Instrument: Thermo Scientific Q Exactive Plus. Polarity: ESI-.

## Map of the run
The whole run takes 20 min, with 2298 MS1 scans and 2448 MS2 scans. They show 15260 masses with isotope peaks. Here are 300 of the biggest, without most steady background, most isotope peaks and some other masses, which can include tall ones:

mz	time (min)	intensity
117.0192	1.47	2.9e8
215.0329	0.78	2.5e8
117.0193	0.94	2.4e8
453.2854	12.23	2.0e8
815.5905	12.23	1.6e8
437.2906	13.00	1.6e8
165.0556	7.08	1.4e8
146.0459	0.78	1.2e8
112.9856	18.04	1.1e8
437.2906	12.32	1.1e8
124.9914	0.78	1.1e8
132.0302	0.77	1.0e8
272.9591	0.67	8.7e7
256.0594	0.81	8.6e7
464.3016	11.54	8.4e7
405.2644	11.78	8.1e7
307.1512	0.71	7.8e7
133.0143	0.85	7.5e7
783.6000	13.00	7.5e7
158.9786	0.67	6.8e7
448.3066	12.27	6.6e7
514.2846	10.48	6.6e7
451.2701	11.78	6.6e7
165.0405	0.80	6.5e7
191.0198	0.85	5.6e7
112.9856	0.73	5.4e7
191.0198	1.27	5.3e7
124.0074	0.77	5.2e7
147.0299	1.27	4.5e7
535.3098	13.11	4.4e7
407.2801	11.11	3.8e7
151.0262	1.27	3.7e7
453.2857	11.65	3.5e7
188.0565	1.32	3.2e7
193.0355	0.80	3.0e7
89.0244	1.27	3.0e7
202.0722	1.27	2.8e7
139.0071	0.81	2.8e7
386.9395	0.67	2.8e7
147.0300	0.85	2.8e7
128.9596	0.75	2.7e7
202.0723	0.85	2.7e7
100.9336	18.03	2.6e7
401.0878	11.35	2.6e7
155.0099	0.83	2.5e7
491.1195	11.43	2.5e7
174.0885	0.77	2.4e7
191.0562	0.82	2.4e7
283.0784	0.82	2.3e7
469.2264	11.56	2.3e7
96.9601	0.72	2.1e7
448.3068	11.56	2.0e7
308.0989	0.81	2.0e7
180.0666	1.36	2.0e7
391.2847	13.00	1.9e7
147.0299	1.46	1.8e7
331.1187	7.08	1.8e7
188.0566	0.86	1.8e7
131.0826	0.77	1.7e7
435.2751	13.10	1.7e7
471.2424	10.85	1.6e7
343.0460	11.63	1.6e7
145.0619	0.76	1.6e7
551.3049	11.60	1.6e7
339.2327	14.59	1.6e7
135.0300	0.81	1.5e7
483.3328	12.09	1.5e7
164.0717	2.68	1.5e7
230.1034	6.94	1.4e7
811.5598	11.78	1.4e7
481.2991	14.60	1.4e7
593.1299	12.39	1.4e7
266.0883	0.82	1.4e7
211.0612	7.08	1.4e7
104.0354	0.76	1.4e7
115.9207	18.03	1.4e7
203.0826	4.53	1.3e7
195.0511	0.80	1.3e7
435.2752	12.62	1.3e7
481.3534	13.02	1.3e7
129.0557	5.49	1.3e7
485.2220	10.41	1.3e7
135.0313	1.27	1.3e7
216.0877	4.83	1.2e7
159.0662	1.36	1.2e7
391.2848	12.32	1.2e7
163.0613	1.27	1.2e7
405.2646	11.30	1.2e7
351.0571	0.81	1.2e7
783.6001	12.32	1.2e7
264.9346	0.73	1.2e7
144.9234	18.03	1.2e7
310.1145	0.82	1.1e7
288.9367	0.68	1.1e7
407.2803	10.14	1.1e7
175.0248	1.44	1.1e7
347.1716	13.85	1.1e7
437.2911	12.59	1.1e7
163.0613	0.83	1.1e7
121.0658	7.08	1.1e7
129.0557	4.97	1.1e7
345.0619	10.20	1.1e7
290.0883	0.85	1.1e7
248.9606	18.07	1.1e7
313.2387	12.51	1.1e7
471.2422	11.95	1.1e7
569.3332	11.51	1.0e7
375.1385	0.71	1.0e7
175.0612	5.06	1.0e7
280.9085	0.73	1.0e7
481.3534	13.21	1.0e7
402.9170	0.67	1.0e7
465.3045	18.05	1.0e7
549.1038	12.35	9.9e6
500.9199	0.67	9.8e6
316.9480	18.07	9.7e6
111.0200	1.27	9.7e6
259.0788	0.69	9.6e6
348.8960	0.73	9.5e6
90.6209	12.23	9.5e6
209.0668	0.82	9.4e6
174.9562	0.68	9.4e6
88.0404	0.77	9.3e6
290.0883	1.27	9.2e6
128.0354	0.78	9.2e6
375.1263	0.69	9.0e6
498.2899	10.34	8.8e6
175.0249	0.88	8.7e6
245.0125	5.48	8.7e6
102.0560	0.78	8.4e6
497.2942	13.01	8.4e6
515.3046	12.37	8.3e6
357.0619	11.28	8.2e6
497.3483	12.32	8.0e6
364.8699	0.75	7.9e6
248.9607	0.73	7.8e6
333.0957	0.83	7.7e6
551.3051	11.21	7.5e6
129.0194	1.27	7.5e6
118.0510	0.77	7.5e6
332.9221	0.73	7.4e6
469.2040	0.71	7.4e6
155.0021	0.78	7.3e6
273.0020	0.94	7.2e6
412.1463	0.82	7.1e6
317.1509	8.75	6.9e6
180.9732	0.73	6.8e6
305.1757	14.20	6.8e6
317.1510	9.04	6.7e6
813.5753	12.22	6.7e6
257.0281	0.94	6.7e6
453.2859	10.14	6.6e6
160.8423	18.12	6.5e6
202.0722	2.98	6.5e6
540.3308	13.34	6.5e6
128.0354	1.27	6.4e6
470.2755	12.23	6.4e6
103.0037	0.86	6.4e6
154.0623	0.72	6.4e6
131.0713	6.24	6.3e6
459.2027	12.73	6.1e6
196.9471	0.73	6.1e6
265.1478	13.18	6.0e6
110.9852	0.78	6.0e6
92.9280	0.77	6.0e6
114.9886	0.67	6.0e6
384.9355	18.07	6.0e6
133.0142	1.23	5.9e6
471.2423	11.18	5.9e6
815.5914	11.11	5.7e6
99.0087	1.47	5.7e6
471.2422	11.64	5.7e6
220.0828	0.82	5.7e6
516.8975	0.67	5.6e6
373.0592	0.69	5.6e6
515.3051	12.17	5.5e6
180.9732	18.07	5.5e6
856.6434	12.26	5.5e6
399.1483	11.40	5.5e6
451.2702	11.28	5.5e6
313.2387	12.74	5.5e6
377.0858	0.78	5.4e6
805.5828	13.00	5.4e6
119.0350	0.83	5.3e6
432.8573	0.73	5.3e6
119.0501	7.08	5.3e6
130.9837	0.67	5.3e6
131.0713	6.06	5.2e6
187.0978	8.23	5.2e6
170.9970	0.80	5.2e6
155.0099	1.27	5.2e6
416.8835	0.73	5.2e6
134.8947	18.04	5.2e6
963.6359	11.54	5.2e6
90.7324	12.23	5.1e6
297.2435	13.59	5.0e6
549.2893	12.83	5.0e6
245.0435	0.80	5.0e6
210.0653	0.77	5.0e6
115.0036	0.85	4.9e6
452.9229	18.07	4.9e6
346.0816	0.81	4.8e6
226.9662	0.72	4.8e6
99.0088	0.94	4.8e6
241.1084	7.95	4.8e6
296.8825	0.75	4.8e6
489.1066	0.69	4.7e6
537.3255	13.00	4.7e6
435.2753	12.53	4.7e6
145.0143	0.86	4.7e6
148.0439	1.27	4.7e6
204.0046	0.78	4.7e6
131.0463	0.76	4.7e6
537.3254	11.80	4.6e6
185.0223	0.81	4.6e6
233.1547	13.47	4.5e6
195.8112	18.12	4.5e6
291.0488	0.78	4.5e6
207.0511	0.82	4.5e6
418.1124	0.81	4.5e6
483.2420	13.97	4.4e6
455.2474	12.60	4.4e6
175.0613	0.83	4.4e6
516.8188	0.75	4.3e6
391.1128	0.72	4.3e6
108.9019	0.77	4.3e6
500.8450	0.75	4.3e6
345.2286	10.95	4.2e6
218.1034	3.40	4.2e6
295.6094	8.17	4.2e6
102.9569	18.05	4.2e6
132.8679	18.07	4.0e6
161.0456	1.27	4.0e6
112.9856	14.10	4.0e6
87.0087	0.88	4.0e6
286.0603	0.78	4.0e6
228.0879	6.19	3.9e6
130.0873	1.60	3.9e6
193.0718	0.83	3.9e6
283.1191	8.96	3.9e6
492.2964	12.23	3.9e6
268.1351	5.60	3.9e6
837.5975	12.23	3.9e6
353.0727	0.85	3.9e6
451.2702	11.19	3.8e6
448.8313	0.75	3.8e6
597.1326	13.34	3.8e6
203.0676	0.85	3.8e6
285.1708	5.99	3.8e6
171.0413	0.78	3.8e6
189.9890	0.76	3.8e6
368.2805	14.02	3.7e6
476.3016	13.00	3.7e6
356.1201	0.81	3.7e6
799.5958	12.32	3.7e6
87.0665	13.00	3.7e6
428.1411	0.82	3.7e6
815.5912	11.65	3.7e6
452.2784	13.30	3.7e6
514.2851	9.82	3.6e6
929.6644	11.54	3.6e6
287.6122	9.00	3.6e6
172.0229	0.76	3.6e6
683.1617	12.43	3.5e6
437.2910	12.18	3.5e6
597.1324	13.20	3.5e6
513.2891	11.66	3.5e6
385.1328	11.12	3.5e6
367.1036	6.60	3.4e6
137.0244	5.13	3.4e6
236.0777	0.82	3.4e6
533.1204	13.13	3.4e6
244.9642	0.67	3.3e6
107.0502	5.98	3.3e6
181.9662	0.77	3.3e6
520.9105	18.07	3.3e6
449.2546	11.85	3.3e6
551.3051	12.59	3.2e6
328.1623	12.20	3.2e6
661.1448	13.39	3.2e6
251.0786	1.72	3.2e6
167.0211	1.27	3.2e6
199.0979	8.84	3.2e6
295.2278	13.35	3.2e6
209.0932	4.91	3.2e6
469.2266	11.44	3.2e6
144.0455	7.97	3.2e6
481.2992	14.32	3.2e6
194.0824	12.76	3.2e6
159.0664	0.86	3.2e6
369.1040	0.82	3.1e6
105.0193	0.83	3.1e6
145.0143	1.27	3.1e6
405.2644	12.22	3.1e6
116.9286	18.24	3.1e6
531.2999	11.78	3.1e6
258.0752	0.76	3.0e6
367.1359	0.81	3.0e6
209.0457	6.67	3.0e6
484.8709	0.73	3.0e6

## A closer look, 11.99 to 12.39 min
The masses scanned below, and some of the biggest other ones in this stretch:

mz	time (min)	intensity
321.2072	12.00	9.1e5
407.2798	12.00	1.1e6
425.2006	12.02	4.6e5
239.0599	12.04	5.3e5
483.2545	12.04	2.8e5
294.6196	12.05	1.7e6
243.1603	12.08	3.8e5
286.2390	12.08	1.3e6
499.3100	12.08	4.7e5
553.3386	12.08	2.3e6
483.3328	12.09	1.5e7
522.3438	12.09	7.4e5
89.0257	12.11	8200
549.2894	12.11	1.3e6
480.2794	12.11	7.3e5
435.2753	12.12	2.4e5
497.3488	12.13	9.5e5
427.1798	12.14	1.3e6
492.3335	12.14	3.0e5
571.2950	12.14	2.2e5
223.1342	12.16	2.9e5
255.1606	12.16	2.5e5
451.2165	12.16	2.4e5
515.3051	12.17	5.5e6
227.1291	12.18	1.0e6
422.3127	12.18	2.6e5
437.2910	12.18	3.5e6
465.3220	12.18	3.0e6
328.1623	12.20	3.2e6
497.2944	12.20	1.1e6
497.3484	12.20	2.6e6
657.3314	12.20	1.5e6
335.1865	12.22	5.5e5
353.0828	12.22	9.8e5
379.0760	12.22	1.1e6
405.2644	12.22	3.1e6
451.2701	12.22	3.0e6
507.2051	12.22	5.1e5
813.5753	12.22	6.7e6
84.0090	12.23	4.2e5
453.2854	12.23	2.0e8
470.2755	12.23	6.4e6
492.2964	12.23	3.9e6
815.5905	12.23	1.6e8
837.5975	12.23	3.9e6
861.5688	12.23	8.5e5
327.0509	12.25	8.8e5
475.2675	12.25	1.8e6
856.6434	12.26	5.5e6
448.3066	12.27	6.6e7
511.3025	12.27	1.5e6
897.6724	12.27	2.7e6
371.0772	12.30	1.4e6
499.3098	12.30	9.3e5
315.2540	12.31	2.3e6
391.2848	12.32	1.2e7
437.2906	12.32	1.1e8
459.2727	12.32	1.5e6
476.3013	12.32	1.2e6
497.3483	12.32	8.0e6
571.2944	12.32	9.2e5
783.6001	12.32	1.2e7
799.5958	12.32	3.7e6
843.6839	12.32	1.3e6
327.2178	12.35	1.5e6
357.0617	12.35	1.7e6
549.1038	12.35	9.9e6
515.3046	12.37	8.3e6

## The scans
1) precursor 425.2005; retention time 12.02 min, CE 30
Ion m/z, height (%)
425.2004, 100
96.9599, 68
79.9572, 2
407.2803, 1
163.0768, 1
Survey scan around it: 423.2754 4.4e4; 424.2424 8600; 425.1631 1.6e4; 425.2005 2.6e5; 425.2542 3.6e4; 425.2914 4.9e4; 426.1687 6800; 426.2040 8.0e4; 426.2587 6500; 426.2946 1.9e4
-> Likely formula C22H34O6S ([M-H]-, ion C22H33O6S-).
Assigned peaks:
  96.9599 HO4S-
  425.2004 C22H33O6S- precursor

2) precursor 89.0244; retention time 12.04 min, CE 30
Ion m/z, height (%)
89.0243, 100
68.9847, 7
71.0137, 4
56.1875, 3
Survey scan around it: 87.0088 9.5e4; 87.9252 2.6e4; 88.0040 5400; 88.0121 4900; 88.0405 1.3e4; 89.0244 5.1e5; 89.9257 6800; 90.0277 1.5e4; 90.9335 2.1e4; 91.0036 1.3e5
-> Composition C3H5O3-; not identified further. A better scan would help confirm this.

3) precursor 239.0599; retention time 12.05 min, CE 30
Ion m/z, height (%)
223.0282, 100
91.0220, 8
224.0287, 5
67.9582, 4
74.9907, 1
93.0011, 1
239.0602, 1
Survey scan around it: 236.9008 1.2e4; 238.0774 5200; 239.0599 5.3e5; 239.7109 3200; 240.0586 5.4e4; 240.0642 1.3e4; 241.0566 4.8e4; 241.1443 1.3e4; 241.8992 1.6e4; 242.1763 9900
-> Ranked ion formulas (unconfirmed): C8H15O6S- 0.84. Top candidate: [M-H]- of C8H16O6S. Under C8H15O6S-: assigned product ions: 223.0282 C7H11O6S-, 91.0220 C3H7OS-. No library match.

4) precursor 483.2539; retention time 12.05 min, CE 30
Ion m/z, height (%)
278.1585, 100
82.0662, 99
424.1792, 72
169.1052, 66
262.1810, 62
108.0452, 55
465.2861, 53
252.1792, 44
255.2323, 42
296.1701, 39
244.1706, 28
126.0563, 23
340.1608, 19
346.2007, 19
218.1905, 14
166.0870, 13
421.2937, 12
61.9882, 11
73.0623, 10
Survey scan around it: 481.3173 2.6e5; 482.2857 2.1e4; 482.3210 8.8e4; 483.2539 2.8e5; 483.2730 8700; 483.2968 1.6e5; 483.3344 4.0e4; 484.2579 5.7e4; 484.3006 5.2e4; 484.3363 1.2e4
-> Losses from the precursor: C3H9N to 424.1792. No formula scored well. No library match.

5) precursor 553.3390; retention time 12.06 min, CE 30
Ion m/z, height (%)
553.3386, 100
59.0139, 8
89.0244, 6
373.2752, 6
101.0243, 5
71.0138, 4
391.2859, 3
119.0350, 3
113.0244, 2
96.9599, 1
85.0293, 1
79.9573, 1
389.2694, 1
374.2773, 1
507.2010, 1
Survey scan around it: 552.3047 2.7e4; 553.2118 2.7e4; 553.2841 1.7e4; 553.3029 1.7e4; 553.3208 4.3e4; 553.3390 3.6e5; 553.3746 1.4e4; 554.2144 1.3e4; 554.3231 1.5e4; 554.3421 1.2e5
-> Composition C30H49O9-; not identified further. Class: Steroids and steroid derivatives.
Assigned peaks:
  59.0139 C2H3O2-
  71.0138 C3H3O2-
  85.0293 C4H5O2-
  89.0244 C3H5O3-
  101.0243 C4H5O3-
  113.0244 C5H5O3-
  119.0350 C4H7O4-
  373.2752 C24H37O3-
  389.2694 C24H37O4-
  391.2859 C24H39O4-
  553.3386 C30H49O9- precursor

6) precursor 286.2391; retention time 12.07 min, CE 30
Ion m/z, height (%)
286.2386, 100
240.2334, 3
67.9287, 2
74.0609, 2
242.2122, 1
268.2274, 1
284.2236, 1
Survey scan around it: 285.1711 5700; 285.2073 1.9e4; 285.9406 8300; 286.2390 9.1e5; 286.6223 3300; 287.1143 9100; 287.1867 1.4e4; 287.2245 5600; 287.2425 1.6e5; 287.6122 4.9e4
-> Composition C16H32NO3-; not identified further.
Assigned peaks:
  74.0609 C3H8NO-
  240.2334 C15H30NO- (CH2O2 lost)
  242.2122 C14H28NO2- (C2H4O lost)
  268.2274 C16H30NO2- (H2O lost)
  286.2386 C16H32NO3- precursor

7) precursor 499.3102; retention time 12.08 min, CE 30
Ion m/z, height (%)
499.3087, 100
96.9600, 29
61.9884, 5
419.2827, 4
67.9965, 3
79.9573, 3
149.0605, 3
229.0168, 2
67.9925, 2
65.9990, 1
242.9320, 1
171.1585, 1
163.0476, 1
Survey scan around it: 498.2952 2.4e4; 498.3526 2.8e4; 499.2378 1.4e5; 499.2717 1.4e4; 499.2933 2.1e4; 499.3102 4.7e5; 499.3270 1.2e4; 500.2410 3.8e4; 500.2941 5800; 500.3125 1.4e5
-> Composition C27H47O6S-; not identified further.
Assigned peaks:
  96.9600 HO4S-
  149.0605 C9H9O2-
  229.0168 C9H9O5S-
  419.2827 C22H43O5S- (C5H4O lost)
  499.3087 C27H47O6S- precursor

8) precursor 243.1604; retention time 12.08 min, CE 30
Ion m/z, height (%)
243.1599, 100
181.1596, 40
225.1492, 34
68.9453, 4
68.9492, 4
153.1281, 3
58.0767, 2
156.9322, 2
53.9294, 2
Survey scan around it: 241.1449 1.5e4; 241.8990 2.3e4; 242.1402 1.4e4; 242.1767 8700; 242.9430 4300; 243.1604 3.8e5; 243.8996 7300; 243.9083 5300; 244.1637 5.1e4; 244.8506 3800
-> Likely Brassylic acid, O=C(O)CCCCCCCCCCCC(=O)O or a close isomer (C13H24O4, [M-H]-).
Assigned peaks:
  153.1281 C10H17O- (C3H6O3 lost)
  181.1596 C12H21O- (CH2O3 lost)
  225.1492 C13H21O3- (H2O lost)
  243.1599 C13H23O4- precursor

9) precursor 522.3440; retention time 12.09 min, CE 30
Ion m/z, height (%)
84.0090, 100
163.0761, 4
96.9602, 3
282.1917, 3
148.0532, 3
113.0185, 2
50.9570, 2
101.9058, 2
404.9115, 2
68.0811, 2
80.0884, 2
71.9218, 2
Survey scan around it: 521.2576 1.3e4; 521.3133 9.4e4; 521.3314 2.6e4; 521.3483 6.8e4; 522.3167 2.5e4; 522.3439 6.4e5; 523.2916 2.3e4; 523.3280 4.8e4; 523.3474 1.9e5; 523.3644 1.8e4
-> Ranked ion formulas (unconfirmed): C29H48NO7- 0.89. Top candidate: [M-H]- of C29H49NO7. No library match.

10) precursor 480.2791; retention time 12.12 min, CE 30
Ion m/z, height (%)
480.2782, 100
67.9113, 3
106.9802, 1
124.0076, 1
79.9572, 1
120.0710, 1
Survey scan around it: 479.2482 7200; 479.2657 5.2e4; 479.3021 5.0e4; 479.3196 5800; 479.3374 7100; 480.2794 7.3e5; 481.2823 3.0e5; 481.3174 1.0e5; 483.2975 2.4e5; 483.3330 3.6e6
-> Ion formula probably C26H42NO5S-.

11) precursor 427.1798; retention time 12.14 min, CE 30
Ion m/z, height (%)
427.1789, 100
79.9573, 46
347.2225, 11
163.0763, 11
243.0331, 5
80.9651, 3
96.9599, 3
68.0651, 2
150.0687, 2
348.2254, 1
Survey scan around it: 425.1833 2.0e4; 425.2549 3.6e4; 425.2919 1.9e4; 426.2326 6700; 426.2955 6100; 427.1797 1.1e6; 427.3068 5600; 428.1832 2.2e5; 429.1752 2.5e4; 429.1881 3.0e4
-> Likely formula C21H32O7S ([M-H]-, ion C21H31O7S-).
Assigned peaks:
  80.9651 HO3S-
  96.9599 HO4S-
  163.0763 C10H11O2-
  243.0331 C10H11O5S-
  347.2225 C21H31O4- (SO3 lost)
  427.1789 C21H31O7S- precursor
Ranked candidates for C21H32O7S [M-H]-:
  0.19 Cc1c(C)c2c(c(C)c1OS(=O)(=O)O)CCC(C)(CCCC(C)CCC(=O)O)O2 (in silico)
  0.81 none of these

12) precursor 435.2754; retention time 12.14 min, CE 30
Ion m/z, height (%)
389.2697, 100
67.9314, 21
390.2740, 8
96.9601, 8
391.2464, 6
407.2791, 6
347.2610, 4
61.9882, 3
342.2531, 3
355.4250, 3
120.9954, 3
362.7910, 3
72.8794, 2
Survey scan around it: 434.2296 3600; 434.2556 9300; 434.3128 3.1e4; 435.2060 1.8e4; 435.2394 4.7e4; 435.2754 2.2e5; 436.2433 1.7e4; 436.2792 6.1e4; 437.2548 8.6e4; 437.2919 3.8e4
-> Composition C25H39O6-; not identified further. A better scan would help confirm this.
Assigned peaks:
  389.2697 C24H37O4- (CH2O2 lost)
  407.2791 C24H39O5- (CO lost)

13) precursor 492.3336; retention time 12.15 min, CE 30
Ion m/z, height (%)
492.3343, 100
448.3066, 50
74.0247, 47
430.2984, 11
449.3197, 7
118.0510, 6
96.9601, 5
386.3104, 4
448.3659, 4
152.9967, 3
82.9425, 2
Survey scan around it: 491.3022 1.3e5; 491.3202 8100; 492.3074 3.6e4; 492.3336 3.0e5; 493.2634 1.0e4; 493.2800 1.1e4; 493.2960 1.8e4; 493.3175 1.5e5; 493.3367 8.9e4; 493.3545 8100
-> Likely formula C28H47NO6 ([M-H]-, ion C28H46NO6-). Class: Steroids and steroid derivatives.
Assigned peaks:
  74.0247 C2H4NO2-
  118.0510 C4H8NO3-
  448.3066 C26H42NO5- (C2H4O lost)
  492.3343 C28H46NO6- precursor
Ranked candidates for C28H47NO6 [M-H]-:
  0.11 Thr-UDCA, CC(O)C(NC(=O)CCC(C)C1CCC2C3C(O)CC4CC(O)CCC4(C)C3CCC12C)C(=O)O
  0.03 Thr-HDCA, CC(O)C(NC(=O)CCC(C)C1CCC2C3CC(O)C4CC(O)CCC4(C)C3CCC12C)C(=O)O (in silico)
  0.86 none of these

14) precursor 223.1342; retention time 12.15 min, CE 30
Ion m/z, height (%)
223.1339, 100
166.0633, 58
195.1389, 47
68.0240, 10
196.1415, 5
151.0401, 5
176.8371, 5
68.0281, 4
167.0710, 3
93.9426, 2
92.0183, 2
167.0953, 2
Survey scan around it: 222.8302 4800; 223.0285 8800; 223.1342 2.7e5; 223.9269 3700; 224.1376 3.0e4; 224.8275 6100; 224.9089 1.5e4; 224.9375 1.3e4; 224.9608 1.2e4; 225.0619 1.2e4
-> Likely formula C13H20O3 ([M-H]-, ion C13H19O3-).
Assigned peaks:
  151.0401 C8H7O3- (C5H12 lost)
  166.0633 C9H10O3-•
  167.0710 C9H11O3- (C4H8 lost)
  195.1389 C12H19O2- (CO lost)
  223.1339 C13H19O3- precursor

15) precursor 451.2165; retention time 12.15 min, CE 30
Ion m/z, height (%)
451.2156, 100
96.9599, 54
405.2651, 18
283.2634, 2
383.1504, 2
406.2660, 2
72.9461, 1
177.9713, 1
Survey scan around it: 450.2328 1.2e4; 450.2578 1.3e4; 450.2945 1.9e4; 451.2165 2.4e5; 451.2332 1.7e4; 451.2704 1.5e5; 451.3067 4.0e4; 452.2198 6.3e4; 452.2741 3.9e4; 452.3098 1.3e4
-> Likely formula C24H36O6S ([M-H]-, ion C24H35O6S-). Class: Steroids and steroid derivatives.
Assigned peaks:
  96.9599 HO4S-
  451.2156 C24H35O6S- precursor

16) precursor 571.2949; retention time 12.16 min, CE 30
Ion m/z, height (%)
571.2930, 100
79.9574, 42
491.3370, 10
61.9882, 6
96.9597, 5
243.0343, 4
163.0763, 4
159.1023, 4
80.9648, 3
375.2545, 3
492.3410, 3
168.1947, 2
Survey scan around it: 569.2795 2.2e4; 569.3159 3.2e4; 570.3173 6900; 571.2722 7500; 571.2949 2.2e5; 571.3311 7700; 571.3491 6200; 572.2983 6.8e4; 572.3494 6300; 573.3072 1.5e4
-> Ion formula probably C29H47O9S-. This ion alone may not settle the call.
Assigned peaks:
  80.9648 HO3S-
  96.9597 HO4S-
  159.1023 C8H15O3-
  163.0763 C10H11O2-
  375.2545 C23H35O4-
  491.3370 C29H47O6- (SO3 lost)
  571.2930 C29H47O9S- precursor

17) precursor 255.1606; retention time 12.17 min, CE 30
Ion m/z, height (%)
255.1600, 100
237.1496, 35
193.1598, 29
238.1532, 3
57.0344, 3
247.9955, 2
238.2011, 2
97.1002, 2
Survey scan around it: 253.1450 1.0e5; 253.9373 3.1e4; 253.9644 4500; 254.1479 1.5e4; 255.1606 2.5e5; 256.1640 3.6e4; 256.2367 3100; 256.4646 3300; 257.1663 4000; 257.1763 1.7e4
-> Likely formula C14H24O4 ([M-H]-, ion C14H23O4-). Class: Fatty Acyls.
Assigned peaks:
  57.0344 C3H5O-
  193.1598 C13H21O- (CH2O3 lost)
  237.1496 C14H21O3- (H2O lost)
  255.1600 C14H23O4- precursor

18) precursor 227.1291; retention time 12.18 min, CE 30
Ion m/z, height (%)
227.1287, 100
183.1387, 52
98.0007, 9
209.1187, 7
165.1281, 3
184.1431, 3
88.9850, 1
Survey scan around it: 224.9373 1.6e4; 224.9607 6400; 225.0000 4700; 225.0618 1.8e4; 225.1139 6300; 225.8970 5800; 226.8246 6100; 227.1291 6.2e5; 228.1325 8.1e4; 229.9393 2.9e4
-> Likely formula C12H20O4 ([M-H]-, ion C12H19O4-). Class: Fatty Acyls.
Assigned peaks:
  98.0007 C4H2O3-•
  165.1281 C11H17O- (CH2O3 lost)
  183.1387 C11H19O2- (CO2 lost)
  209.1187 C12H17O3- (H2O lost)
  227.1287 C12H19O4- precursor

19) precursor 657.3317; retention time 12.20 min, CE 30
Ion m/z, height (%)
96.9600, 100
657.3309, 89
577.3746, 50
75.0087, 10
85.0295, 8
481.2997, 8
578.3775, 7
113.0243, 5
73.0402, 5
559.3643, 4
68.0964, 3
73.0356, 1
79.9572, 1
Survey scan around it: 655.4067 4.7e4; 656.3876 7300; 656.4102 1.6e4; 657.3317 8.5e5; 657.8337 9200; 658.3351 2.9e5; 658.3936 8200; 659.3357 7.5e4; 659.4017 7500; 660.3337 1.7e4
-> Likely formula C33H54O11S ([M-H]-, ion C33H53O11S-). Class: Steroids and steroid derivatives.
Assigned peaks:
  75.0087 C2H3O3-
  85.0295 C4H5O2-
  96.9600 HO4S-
  113.0243 C5H5O3-
  481.2997 C27H45O5S-
  559.3643 C33H51O7- (H2O4S lost)
  577.3746 C33H53O8- (SO3 lost)
  657.3309 C33H53O11S- precursor
Ranked candidates for C33H54O11S [M-H]-:
  0.13 CC(C)CCCC(C)C1CCC2C3CC(OS(=O)(=O)O)C4CC(OC5OC(C(=O)O)C(O)C(O)C5O)CCC4(C)C3=CCC12C (in silico)
  0.11 CC(C)C(CCC(C)C1CCC2C3CC=C4CC(OS(=O)(=O)O)CCC4(C)C3CCC12C)OC1OC(C(=O)O)C(O)C(O)C1O
  0.76 none of these

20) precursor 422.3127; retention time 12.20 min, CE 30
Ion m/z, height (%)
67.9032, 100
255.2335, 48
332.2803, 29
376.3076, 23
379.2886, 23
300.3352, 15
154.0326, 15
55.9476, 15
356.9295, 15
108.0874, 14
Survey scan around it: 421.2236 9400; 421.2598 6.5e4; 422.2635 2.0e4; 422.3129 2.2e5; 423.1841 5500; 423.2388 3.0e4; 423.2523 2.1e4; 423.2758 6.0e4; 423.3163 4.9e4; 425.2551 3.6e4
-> Ion formula probably C21H44NO7-. Much of the strong signal is not assigned to this ion.

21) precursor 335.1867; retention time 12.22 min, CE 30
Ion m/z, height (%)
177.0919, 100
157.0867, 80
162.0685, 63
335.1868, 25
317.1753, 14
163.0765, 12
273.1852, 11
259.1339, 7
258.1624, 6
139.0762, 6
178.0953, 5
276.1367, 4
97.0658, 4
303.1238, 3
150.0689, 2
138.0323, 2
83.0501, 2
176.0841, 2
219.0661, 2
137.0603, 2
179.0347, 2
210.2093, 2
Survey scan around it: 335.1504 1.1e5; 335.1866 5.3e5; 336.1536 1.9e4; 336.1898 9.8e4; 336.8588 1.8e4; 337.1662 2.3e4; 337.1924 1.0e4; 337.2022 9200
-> Composition C19H27O5-; not identified further.
Assigned peaks:
  139.0762 C8H11O2-
  157.0867 C8H13O3-
  162.0685 C10H10O2-•
  163.0765 C10H11O2-
  177.0919 C11H13O2-
  259.1339 C16H19O3- (C3H8O2 lost)
  273.1852 C18H25O2- (CH2O3 lost)
  317.1753 C19H25O4- (H2O lost)
  335.1868 C19H27O5- precursor

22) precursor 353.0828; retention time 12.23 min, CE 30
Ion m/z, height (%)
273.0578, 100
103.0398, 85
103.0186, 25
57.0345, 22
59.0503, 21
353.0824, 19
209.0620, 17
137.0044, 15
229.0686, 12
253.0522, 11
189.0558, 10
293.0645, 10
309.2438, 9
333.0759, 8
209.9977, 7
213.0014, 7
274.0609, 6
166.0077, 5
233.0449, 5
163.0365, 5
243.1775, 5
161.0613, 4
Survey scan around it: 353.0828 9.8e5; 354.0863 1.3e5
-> No formula scored well. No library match.

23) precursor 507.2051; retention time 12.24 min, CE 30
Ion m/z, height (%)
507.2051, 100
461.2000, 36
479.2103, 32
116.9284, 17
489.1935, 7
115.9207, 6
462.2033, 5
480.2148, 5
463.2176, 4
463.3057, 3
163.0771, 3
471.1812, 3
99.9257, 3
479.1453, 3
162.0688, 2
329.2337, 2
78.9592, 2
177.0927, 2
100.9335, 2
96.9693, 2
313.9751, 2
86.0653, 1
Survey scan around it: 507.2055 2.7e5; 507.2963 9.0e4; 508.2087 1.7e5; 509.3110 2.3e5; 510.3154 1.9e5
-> Losses from the precursor: H2O to 489.1935, CO to 479.2103, CH2O2 to 461.2000. No formula scored well. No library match.

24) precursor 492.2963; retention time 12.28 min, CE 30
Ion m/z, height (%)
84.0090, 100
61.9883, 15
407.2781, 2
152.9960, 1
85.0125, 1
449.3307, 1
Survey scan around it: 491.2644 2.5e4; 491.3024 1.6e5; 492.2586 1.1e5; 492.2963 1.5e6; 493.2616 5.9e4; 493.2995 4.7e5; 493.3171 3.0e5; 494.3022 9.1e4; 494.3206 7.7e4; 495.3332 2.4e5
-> Ion formula probably C27H42NO7-. This ion alone may not settle the call.
Assigned peaks:
  84.0090 C3H2NO2-

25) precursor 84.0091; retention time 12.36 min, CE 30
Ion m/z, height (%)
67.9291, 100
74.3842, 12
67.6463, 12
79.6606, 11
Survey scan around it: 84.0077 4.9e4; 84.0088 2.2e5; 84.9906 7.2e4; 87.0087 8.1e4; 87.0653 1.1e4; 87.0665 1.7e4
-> Ion formula probably C3H2NO2-. A better scan would help confirm this. Much of the strong signal is not assigned to this ion.

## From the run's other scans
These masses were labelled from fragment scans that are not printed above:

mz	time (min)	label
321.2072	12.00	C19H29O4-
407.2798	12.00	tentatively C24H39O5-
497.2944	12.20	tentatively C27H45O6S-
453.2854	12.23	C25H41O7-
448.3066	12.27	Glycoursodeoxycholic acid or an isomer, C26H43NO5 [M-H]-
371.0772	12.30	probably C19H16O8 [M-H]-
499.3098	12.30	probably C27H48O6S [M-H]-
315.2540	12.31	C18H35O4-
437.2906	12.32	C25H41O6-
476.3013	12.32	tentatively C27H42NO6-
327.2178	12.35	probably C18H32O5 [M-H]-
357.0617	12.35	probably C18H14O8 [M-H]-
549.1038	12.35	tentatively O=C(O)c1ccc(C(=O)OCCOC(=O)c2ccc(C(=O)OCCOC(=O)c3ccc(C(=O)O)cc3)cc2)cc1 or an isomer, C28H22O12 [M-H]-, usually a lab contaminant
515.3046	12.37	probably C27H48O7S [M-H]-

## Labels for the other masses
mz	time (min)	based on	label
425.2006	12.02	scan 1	probably C22H34O6S [M-H]-
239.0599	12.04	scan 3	unlabelled
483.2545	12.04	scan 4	unlabelled
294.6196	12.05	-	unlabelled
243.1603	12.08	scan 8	likely Brassylic acid or an isomer, C13H24O4 [M-H]-, usually a lab contaminant
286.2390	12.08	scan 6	C16H32NO3-
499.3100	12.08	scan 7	C27H47O6S-
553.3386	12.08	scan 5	C30H49O9-
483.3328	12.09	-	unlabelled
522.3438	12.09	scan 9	unlabelled
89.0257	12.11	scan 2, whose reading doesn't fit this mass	unlabelled
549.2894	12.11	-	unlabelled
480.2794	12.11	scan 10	tentatively C26H42NO5S-
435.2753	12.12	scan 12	probably C25H39O6-
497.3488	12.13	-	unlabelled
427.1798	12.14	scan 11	probably C21H32O7S [M-H]-
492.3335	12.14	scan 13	probably C28H47NO6 [M-H]-
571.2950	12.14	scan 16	tentatively C29H47O9S-
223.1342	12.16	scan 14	probably C13H20O3 [M-H]-
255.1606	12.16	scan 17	probably C14H24O4 [M-H]-
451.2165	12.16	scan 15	probably C24H36O6S [M-H]-
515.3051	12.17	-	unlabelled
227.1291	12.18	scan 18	probably C12H20O4 [M-H]-
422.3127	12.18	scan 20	tentatively C21H44NO7- (the spectrum may be mixed)
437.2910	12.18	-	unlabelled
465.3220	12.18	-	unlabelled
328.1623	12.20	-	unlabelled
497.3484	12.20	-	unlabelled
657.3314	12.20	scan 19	probably C33H54O11S [M-H]-
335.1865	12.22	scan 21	C19H27O5-
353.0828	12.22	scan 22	unlabelled
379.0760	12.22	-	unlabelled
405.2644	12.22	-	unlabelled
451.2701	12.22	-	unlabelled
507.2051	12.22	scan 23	unlabelled
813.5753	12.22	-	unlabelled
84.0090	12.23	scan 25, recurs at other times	tentatively C3H2NO2- (the spectrum may be mixed) (perhaps background, or a peak's tail)
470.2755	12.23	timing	probably [M+NO3]- of the molecule that gives 453.2854 (C24H40O5)
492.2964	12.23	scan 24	tentatively C27H42NO7-
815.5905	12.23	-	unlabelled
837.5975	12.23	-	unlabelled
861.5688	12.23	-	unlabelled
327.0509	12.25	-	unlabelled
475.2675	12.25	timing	probably [M-H+HCOONa]- of the molecule that gives 453.2854 (C24H40O5)
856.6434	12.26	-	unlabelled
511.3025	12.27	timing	probably [M+NO3]- of the molecule that gives 448.3066 (Glycoursodeoxycholic acid or an isomer)
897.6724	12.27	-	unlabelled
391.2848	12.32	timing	probably [M-H]- of the molecule that gives 437.2906 (C24H40O4)
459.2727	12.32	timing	probably [M-H+HCOONa]- of the molecule that gives 437.2906 (C24H40O4)
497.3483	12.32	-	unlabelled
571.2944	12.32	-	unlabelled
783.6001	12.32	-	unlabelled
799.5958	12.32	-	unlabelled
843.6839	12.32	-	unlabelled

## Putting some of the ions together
- At 12.23 min, 3 masses probably come from one molecule, C24H40O5: 453.2854 [M+HCOO]-, 470.2755 [M+NO3]- and 475.2675 [M-H+HCOONa]-.
- At 12.27 min, 2 masses probably come from one molecule, Glycoursodeoxycholic acid or an isomer (C26H43NO5): 448.3066 [M-H]- and 511.3025 [M+NO3]-.
- At 12.32 min, 3 masses probably come from one molecule, C24H40O4: 437.2906 [M+HCOO]-, 391.2848 [M-H]- and 459.2727 [M-H+HCOONa]-.